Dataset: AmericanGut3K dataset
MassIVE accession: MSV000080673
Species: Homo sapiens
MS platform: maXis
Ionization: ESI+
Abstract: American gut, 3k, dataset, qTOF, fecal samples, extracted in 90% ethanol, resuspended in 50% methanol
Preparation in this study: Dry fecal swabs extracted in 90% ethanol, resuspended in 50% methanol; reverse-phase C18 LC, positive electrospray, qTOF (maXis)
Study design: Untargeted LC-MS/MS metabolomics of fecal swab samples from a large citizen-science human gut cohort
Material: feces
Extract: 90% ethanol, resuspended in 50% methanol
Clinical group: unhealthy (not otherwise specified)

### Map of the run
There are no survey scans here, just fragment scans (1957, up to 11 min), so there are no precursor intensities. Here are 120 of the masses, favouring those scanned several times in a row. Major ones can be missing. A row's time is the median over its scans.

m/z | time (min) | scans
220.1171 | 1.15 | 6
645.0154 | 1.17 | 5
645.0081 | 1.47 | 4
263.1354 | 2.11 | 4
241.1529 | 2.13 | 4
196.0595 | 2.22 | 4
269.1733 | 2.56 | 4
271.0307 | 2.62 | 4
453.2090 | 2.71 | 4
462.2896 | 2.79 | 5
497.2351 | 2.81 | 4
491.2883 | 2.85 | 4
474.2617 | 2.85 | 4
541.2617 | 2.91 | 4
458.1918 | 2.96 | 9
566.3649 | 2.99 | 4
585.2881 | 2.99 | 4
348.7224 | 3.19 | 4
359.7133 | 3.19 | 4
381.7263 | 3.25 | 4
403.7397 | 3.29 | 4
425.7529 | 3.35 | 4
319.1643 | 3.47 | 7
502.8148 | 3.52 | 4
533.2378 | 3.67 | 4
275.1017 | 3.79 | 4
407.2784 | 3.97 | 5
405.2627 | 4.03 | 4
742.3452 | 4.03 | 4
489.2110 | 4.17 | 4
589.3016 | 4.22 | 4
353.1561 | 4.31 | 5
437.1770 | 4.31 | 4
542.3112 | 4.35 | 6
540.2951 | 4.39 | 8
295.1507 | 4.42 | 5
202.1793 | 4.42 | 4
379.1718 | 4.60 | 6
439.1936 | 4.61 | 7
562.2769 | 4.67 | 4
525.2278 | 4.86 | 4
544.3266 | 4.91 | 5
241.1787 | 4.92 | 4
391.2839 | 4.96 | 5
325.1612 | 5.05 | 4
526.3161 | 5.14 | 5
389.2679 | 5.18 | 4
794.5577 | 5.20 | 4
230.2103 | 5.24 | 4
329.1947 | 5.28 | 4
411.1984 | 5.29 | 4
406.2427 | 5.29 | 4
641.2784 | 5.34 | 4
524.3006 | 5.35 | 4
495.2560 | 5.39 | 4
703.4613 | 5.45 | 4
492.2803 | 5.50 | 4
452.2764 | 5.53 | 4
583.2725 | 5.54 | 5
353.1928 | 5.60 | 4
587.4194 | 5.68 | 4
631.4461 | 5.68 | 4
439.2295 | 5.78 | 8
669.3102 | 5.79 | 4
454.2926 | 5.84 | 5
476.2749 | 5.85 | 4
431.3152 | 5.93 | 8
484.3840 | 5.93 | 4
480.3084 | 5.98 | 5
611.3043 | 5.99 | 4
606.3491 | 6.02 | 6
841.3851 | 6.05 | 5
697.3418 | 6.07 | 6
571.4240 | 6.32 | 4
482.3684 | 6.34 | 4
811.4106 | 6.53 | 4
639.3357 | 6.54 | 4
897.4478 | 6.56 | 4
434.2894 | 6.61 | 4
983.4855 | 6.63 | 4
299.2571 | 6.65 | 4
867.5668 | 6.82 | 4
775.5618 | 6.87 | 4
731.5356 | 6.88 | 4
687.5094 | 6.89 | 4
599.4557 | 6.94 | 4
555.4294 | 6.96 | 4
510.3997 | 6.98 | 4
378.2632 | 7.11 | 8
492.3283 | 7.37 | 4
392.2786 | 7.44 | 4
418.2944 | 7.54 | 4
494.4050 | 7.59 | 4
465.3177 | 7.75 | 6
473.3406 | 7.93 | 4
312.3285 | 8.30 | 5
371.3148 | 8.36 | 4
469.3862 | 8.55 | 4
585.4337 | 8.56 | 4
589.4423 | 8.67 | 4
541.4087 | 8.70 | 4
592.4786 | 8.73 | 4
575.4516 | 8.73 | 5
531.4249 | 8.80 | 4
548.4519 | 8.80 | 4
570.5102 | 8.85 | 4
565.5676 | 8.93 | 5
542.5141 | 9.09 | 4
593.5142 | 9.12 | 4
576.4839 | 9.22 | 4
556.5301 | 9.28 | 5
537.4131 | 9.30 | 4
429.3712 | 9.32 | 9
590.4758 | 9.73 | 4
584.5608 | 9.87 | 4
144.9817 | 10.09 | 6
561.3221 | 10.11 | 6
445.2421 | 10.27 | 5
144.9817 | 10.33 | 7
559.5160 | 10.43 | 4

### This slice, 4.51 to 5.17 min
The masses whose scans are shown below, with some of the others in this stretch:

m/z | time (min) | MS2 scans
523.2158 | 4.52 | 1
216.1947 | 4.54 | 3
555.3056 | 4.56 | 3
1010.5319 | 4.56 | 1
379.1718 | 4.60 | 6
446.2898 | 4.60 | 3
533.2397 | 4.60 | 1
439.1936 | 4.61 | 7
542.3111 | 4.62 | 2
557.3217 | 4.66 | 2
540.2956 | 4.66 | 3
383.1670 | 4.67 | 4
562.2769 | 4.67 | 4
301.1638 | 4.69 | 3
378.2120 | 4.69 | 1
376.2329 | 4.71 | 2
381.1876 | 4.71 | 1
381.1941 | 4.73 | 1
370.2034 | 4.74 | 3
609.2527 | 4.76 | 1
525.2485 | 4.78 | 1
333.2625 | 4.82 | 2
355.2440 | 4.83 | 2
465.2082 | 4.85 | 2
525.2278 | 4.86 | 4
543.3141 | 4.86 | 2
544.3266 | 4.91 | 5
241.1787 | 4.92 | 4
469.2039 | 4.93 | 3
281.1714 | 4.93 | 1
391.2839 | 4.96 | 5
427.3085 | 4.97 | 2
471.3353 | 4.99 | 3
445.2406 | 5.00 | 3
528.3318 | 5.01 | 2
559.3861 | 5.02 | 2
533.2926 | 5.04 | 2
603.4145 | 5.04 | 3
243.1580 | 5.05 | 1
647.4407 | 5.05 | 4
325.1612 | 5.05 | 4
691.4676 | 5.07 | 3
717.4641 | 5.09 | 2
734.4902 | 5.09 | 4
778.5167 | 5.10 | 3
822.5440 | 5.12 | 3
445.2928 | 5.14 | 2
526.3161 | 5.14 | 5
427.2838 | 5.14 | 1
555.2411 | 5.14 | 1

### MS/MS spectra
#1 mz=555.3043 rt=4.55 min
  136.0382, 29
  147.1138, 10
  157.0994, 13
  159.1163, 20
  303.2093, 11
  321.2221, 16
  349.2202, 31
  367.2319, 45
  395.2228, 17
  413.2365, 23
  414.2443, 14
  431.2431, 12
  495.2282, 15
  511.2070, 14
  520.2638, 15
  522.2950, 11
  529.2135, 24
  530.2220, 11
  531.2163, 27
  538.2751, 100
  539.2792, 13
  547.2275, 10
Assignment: Neutral losses: NH3 to 538.2751, H2O + NH3 to 520.2638. Fragments with one fitting formula: 159.1163 C12H15+. Candidate ion formulas, none certain: C26H43N4O9+, score 0.09.

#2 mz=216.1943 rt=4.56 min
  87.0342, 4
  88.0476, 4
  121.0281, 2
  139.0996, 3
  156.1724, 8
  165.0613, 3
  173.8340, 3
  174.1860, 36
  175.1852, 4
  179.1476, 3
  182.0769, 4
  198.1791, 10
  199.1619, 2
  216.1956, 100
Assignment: Composition C12H26NO2+; not identified further. This scan alone may not settle the call.

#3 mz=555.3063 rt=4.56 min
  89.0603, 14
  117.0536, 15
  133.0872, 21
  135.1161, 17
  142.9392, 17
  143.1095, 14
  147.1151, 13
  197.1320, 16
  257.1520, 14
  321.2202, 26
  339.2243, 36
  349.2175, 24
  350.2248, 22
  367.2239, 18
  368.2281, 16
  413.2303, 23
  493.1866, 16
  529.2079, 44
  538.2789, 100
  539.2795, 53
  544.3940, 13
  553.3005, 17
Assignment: Tentative composition C31H48KO6+. This ion alone may not settle the call.

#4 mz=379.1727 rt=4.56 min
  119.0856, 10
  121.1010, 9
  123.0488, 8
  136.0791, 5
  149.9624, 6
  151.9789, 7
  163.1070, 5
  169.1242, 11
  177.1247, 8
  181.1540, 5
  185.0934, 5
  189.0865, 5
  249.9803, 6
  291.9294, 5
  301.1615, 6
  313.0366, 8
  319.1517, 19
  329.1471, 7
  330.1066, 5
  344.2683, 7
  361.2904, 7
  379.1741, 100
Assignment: Composition C18H28NaO7+; not identified further. This scan alone may not settle the call.

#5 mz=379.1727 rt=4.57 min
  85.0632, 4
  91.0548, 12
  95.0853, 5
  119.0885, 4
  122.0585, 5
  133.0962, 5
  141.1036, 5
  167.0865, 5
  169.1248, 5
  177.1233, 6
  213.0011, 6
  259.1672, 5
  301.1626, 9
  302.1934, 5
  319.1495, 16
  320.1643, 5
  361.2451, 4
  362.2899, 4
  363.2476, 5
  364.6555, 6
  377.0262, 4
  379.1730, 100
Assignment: Tentative composition C20H27O7+. This scan alone may not settle the call.

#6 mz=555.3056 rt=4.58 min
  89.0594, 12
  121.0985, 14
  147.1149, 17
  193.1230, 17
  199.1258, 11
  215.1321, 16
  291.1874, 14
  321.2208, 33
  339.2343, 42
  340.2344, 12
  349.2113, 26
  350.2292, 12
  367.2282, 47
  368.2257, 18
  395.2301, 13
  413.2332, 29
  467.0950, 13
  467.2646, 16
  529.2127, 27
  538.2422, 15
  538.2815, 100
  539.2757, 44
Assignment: Fragments with one fitting formula: 89.0594 C4H9O2+. Candidate ion formulas, none certain: C26H48N2NaO7S+, score 0.15; C28H47N2O7S+, score 0.14.

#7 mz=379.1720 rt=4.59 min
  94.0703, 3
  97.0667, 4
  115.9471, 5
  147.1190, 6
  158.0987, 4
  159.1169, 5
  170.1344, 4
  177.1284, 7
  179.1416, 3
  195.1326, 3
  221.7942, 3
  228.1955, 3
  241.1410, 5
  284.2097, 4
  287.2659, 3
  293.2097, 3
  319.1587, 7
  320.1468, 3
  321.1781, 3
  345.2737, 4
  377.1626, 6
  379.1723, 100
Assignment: Tentative composition C20H27O7+. This scan alone may not settle the call.

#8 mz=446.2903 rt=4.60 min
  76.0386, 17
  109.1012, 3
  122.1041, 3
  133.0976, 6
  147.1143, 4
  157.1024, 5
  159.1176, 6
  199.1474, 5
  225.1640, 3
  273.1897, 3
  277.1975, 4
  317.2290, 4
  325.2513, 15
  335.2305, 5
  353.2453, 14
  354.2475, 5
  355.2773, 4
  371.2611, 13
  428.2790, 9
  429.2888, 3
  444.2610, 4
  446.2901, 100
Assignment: Tentative composition C26H40NO5+. (p = 0.69). Likely class: Steroids and steroid derivatives.
Assigned peaks: 76.0386 = C2H6NO2+; 109.1012 = C8H13+; 199.1474 = C15H19+; 225.1640 = C17H21+; 277.1975 = C14H29O5+ (loss of C12H11N); 317.2290 = C17H33O5+ (loss of C9H7N); 325.2513 = C23H33O+ (loss of C3H7NO4); 353.2453 = C24H33O2+ (loss of C2H7NO3); 428.2790 = C26H38NO4+ (loss of H2O); 446.2901 = precursor
Ranked candidates: 7-oxo-glycodeoxycholate, CC(CCC(=O)NCC(=O)O)C1CCC2C3C(=O)CC4CC(O)CCC4(C)C3CC(O)C12C as [M+H-H2O]+, p=0.09; CC(CCC(=O)NCC(=O)O)C1CCC2C3C(O)CC4=CC(=O)CCC4(C)C3CCC12C as [M+H]+, p=0.03; not listed, p=0.88

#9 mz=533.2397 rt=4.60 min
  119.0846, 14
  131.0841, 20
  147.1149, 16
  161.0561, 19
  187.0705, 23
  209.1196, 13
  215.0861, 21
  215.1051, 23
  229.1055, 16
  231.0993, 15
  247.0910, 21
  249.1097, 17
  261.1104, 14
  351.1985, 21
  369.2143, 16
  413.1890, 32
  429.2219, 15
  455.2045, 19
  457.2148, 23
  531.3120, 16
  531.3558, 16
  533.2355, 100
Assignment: Tentative composition C28H37O10+. This scan alone may not settle the call.

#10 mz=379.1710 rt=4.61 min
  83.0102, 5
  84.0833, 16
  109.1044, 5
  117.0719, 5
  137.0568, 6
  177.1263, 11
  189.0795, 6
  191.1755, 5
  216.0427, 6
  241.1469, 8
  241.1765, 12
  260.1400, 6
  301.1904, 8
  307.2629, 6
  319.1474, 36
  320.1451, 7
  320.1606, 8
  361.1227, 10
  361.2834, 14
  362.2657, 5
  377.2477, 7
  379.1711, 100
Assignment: Tentative composition C18H28NaO7+.

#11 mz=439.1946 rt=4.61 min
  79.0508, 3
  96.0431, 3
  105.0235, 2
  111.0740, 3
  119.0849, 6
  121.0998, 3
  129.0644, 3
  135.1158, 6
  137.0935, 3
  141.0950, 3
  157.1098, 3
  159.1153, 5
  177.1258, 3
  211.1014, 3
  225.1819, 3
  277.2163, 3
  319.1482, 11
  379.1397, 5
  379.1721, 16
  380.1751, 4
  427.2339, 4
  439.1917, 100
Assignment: Tentative composition C20H32NaO9+. This scan alone may not settle the call. (p = 0.82).
Assigned peaks: 119.0849 = C9H11+; 121.0998 = C9H13+; 135.1158 = C10H15+; 137.0935 = C7H14NaO+; 159.1153 = C12H15+; 177.1258 = C12H17O+; 277.2163 = C18H29O2+ (loss of C2H3NaO7); 319.1482 = C16H24NaO5+ (loss of C4H8O4); 439.1917 = precursor

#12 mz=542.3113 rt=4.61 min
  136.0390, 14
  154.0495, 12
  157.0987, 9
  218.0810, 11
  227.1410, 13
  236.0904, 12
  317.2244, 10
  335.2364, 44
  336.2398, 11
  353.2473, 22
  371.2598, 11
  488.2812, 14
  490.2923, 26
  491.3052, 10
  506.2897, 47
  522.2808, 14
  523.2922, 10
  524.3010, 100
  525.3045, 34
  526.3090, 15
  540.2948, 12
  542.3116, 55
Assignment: Ion C31H44NO7+, likely [M+H]+ of C31H43NO7; structure open. (p = 0.79). Likely class: Steroids and steroid derivatives.
Assigned peaks: 136.0390 = C7H6NO2+; 154.0495 = C7H8NO3+; 218.0810 = C12H12NO3+; 227.1410 = C16H19O+; 236.0904 = C12H14NO4+; 317.2244 = C24H29+; 335.2364 = C24H31O+; 353.2473 = C24H33O2+ (loss of C7H11NO5); 506.2897 = C31H40NO5+ (loss of 2 H2O); 524.3010 = C31H42NO6+ (loss of H2O); 542.3116 = precursor

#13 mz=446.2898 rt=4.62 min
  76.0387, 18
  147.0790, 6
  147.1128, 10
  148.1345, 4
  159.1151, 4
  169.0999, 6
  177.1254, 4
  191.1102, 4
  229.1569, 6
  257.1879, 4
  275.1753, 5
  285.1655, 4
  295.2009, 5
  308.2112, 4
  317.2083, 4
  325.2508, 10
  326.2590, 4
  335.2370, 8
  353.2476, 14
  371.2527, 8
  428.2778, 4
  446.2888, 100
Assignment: Tentative composition C26H40NO5+. (p = 0.77).
Assigned peaks: 76.0387 = C2H6NO2+; 147.0790 = C10H11O+; 159.1151 = C12H15+; 169.0999 = C13H13+; 177.1254 = C12H17O+; 229.1569 = C16H21O+; 257.1879 = C18H25O+ (loss of C8H15NO4); 317.2083 = C20H29O3+ (loss of C6H11NO2); 325.2508 = C23H33O+ (loss of C3H7NO4); 335.2370 = C24H31O+; 353.2476 = C24H33O2+ (loss of C2H7NO3); 428.2778 = C26H38NO4+ (loss of H2O); 446.2888 = precursor

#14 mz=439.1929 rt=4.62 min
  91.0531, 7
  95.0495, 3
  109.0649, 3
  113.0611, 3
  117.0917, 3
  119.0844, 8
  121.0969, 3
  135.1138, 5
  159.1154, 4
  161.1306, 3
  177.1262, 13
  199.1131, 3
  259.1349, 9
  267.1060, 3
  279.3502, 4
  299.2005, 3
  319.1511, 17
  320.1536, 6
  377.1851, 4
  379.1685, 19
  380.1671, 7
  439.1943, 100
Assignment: Tentative composition C20H32NaO9+. (p = 0.59).
Assigned peaks: 91.0531 = C7H7+; 95.0495 = C6H7O+; 109.0649 = C7H9O+; 119.0844 = C9H11+; 159.1154 = C12H15+; 161.1306 = C12H17+; 177.1262 = C12H17O+; 267.1060 = C10H19O8+ (loss of C10H13NaO); 379.1685 = C18H28NaO7+ (loss of C2H4O2); 439.1943 = precursor

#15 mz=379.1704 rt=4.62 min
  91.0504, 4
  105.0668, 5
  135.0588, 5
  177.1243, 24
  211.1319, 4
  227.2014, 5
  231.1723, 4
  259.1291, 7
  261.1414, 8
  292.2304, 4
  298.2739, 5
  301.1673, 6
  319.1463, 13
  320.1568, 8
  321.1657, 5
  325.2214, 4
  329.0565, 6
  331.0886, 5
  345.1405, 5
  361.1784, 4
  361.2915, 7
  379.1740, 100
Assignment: Composition C18H28NaO7+; not identified further. This scan alone may not settle the call.

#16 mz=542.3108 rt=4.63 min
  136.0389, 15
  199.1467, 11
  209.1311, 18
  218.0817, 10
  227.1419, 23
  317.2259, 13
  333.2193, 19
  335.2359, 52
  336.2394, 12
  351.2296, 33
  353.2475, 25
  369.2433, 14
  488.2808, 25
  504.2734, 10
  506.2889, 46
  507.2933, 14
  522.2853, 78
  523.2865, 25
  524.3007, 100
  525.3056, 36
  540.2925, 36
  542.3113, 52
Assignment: Ion C31H44NO7+, likely [M+H]+ of C31H43NO7; structure open. (p = 0.80). Likely class: Steroids and steroid derivatives.
Assigned peaks: 136.0389 = C7H6NO2+; 199.1467 = C15H19+; 209.1311 = C16H17+; 218.0817 = C12H12NO3+; 227.1419 = C16H19O+; 317.2259 = C24H29+; 333.2193 = C24H29O+; 335.2359 = C24H31O+; 351.2296 = C24H31O2+ (loss of C7H13NO5); 353.2475 = C24H33O2+ (loss of C7H11NO5); 369.2433 = C24H33O3+ (loss of C7H11NO4); 488.2808 = C31H38NO4+ (loss of 3 H2O); 506.2889 = C31H40NO5+ (loss of 2 H2O); 524.3007 = C31H42NO6+ (loss of H2O); 542.3113 = precursor

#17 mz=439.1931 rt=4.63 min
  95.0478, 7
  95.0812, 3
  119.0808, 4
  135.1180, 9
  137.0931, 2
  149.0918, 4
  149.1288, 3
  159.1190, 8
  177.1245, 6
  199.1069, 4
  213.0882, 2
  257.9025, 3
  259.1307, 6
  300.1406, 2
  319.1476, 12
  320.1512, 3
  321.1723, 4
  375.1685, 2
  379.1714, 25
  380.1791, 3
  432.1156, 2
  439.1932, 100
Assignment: Tentative composition C20H32NaO9+. (p = 0.82).
Assigned peaks: 95.0478 = C6H7O+; 137.0931 = C7H14NaO+; 149.0918 = C8H14NaO+; 177.1245 = C10H18NaO+; 199.1069 = C12H16NaO+; 259.1307 = C14H20NaO3+ (loss of C6H12O6); 319.1476 = C16H24NaO5+ (loss of C4H8O4); 379.1714 = C18H28NaO7+ (loss of C2H4O2); 439.1932 = precursor

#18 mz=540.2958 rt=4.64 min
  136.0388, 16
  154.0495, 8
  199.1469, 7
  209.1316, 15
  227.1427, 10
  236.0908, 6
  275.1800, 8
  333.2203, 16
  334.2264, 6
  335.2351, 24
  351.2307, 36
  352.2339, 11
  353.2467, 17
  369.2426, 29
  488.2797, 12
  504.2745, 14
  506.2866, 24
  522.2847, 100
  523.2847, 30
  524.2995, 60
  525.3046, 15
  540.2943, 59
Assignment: Neutral losses: H2O to 522.2847, 2 H2O to 504.2745. Candidate ion formulas, none certain: C31H42NO7+, score 0.54; C26H47NNaO7S+, score 0.36. If C31H42NO7+: fragment formulas: 522.2847 C31H40NO6+, 504.2745 C31H38NO5+, 353.2467 C24H33O2+, 351.2307 C24H31O2+, 335.2351 C24H31O+, 333.2203 C24H29O+, 275.1800 C21H23+, 236.0908 C12H14NO4+, 227.1427 C16H19O+, 209.1316 C16H17+, 199.1469 C15H19+, 154.0495 C7H8NO3+, 136.0388 C7H6NO2+.

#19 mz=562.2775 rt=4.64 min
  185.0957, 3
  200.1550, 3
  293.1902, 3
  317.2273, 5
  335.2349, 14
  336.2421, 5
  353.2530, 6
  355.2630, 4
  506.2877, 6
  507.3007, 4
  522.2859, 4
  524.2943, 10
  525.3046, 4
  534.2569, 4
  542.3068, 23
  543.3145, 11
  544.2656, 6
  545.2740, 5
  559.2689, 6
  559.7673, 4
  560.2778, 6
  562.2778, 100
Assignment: Neutral losses: H2O to 544.2656.

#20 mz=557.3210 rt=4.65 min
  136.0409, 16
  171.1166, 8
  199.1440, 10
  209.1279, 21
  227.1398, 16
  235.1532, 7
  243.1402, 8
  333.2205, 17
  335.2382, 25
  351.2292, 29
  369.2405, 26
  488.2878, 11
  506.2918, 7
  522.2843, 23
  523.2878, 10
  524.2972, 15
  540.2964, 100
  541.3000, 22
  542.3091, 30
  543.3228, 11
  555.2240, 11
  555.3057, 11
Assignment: Neutral losses: NH3 to 540.2964, H2O + NH3 to 522.2843. Fragments with one fitting formula: 171.1166 C13H15+. Candidate ion formulas, none certain: C31H45N2O7+, score 0.43; C26H50N2NaO7S+, score 0.27.

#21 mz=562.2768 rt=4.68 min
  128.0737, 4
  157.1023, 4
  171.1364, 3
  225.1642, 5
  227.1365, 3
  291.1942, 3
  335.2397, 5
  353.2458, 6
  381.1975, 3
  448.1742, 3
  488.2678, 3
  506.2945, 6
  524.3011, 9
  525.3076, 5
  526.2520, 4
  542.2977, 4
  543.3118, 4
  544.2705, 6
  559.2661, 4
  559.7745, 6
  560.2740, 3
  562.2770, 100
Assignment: Neutral losses: 2 H2O to 526.2520.

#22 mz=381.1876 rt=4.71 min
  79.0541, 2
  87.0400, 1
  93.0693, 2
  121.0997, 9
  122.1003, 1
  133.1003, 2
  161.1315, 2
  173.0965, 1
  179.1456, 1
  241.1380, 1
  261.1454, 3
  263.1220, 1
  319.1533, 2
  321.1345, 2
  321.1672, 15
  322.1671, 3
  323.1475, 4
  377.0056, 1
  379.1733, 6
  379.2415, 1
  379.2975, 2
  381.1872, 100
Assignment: Ion C18H30NaO7+, likely [M+Na]+ of C18H30O7; structure open. (p = 0.92).
Assigned peaks: 79.0541 = C6H7+; 93.0693 = C7H9+; 121.0997 = C9H13+; 133.1003 = C10H13+; 161.1315 = C12H17+; 173.0965 = C12H13O+; 241.1380 = C11H22NaO4+ (loss of C7H8O3); 263.1220 = C13H20NaO4+ (loss of C5H10O3); 381.1872 = precursor
Ranked candidates for C18H30O7 [M+Na]+: 2-[6-(2,4-diacetyloxybutyl)-3-methyloxan-2-yl]ethyl acetate, CC(=O)OCCC(CC1CCC(C)C(CCOC(C)=O)O1)OC(C)=O, p=0.15; not listed, p=0.85

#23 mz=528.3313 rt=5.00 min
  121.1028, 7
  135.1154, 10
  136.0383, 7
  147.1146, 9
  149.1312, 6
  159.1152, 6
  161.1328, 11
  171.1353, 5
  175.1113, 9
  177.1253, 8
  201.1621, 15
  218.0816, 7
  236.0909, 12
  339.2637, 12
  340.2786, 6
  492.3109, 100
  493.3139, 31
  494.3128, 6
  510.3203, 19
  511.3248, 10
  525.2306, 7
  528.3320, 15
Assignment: Ion C31H46NO6+, likely [M+H]+ of C31H45NO6; structure open. (p = 0.94). Likely class: Steroids and steroid derivatives.
Assigned peaks: 135.1154 = C10H15+; 136.0383 = C7H6NO2+; 149.1312 = C11H17+; 159.1152 = C12H15+; 161.1328 = C12H17+; 175.1113 = C12H15O+; 177.1253 = C12H17O+; 201.1621 = C15H21+; 218.0816 = C12H12NO3+; 236.0909 = C12H14NO4+; 339.2637 = C24H35O+ (loss of C7H11NO5); 492.3109 = C31H42NO4+ (loss of 2 H2O); 510.3203 = C31H44NO5+ (loss of H2O); 528.3320 = precursor
Ranked candidates for C31H45NO6 [M+H]+: CC(CCC(=O)Nc1ccc(O)c(C(=O)O)c1)C1CCC2C3CCC4CC(O)CCC4(C)C3CC(O)C12C (in silico), p=0.12; CC(CCC(=O)Nc1ccc(O)c(C(=O)O)c1)C1CCC2C3C(O)CC4CC(O)CCC4(C)C3CCC12C, p=0.07; not listed, p=0.81

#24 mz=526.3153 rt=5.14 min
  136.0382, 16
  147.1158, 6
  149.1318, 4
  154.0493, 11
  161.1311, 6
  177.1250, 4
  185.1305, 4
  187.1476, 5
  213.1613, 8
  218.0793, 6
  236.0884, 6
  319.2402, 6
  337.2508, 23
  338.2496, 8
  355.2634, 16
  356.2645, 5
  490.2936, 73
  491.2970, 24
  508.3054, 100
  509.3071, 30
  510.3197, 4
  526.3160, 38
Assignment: Tentative composition C31H44NO6+. (p = 0.68). Likely class: Steroids and steroid derivatives.
Assigned peaks: 136.0382 = C7H6NO2+; 147.1158 = C11H15+; 149.1318 = C11H17+; 154.0493 = C7H8NO3+; 161.1311 = C12H17+; 177.1250 = C12H17O+; 185.1305 = C14H17+; 187.1476 = C14H19+; 213.1613 = C16H21+; 218.0793 = C12H12NO3+; 236.0884 = C12H14NO4+; 319.2402 = C24H31+; 337.2508 = C24H33O+ (loss of C7H11NO5); 338.2496 = C16H36NO6+ (loss of C15H8); 355.2634 = C24H35O2+ (loss of C7H9NO4); 490.2936 = C31H40NO4+ (loss of 2 H2O); 508.3054 = C31H42NO5+ (loss of H2O); 526.3160 = precursor

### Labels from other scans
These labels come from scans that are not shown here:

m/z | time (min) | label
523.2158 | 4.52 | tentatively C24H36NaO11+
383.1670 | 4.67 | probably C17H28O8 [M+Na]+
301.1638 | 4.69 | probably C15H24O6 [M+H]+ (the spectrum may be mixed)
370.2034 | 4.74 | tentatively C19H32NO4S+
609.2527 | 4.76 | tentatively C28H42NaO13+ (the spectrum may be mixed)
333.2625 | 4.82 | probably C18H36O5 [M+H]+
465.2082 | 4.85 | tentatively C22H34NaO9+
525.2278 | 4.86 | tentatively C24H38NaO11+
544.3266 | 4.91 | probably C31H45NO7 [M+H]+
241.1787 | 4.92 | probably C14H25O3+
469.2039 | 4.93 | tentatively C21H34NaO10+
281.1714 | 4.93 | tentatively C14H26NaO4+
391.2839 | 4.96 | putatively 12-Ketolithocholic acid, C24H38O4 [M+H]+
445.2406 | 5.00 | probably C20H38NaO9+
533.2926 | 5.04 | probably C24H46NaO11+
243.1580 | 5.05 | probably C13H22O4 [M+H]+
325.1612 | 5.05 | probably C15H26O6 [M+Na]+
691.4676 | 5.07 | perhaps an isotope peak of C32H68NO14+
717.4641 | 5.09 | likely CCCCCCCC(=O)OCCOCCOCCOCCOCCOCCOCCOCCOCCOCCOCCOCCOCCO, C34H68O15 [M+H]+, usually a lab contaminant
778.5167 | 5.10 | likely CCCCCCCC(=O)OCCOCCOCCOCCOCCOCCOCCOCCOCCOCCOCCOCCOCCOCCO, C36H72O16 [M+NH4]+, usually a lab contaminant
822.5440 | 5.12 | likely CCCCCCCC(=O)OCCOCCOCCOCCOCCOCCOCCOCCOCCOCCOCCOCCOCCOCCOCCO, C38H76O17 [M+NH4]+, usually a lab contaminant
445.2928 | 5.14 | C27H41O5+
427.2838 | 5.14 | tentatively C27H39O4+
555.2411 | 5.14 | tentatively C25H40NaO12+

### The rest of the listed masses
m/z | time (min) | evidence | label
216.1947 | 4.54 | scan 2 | probably C12H26NO2+
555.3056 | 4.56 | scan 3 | tentatively C31H48KO6+
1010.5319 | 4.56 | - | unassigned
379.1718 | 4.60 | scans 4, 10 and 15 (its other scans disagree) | probably C18H28NaO7+
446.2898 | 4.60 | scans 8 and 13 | tentatively C26H40NO5+
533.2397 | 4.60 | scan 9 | tentatively C28H37O10+
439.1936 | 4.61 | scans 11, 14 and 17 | tentatively C20H32NaO9+
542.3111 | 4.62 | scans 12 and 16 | probably C31H43NO7 [M+H]+
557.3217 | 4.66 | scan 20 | unassigned
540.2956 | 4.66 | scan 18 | unassigned
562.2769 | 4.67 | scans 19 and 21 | unassigned
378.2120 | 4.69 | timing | probably [M+NH4]+ of the molecule that gives 383.1670 (C17H28O8)
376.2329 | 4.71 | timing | probably [M+NH4]+ of the molecule that gives 381.1876 (C18H30O7)
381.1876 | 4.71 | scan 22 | probably C18H30O7 [M+Na]+
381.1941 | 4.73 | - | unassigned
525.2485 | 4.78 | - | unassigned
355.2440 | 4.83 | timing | probably [M+Na]+ of the molecule that gives 333.2625 (C18H36O5)
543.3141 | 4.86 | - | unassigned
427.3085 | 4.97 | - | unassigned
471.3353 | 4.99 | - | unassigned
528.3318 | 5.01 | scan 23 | probably C31H45NO6 [M+H]+
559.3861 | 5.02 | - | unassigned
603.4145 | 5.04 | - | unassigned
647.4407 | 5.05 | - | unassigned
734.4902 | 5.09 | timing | probably [M+NH4]+ of the molecule that gives 717.4641 (C34H68O15), usually a lab contaminant
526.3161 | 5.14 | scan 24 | tentatively C31H44NO6+

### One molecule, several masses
- At 4.67 min, 2 masses probably come from one molecule, C17H28O8: 383.1670 [M+Na]+ and 378.2120 [M+NH4]+.
- At 4.71 min, 2 masses probably come from one molecule, C18H30O7: 381.1876 [M+Na]+ and 376.2329 [M+NH4]+.
- At 4.82 min, 2 masses probably come from one molecule, C18H36O5: 333.2625 [M+H]+ and 355.2440 [M+Na]+.
- At 5.09 min, 2 masses probably come from one molecule, likely CCCCCCCC(=O)OCCOCCOCCOCCOCCOCCOCCOCCOCCOCCOCCOCCOCCO (C34H68O15), usually a lab contaminant: 717.4641 [M+H]+ and 734.4902 [M+NH4]+.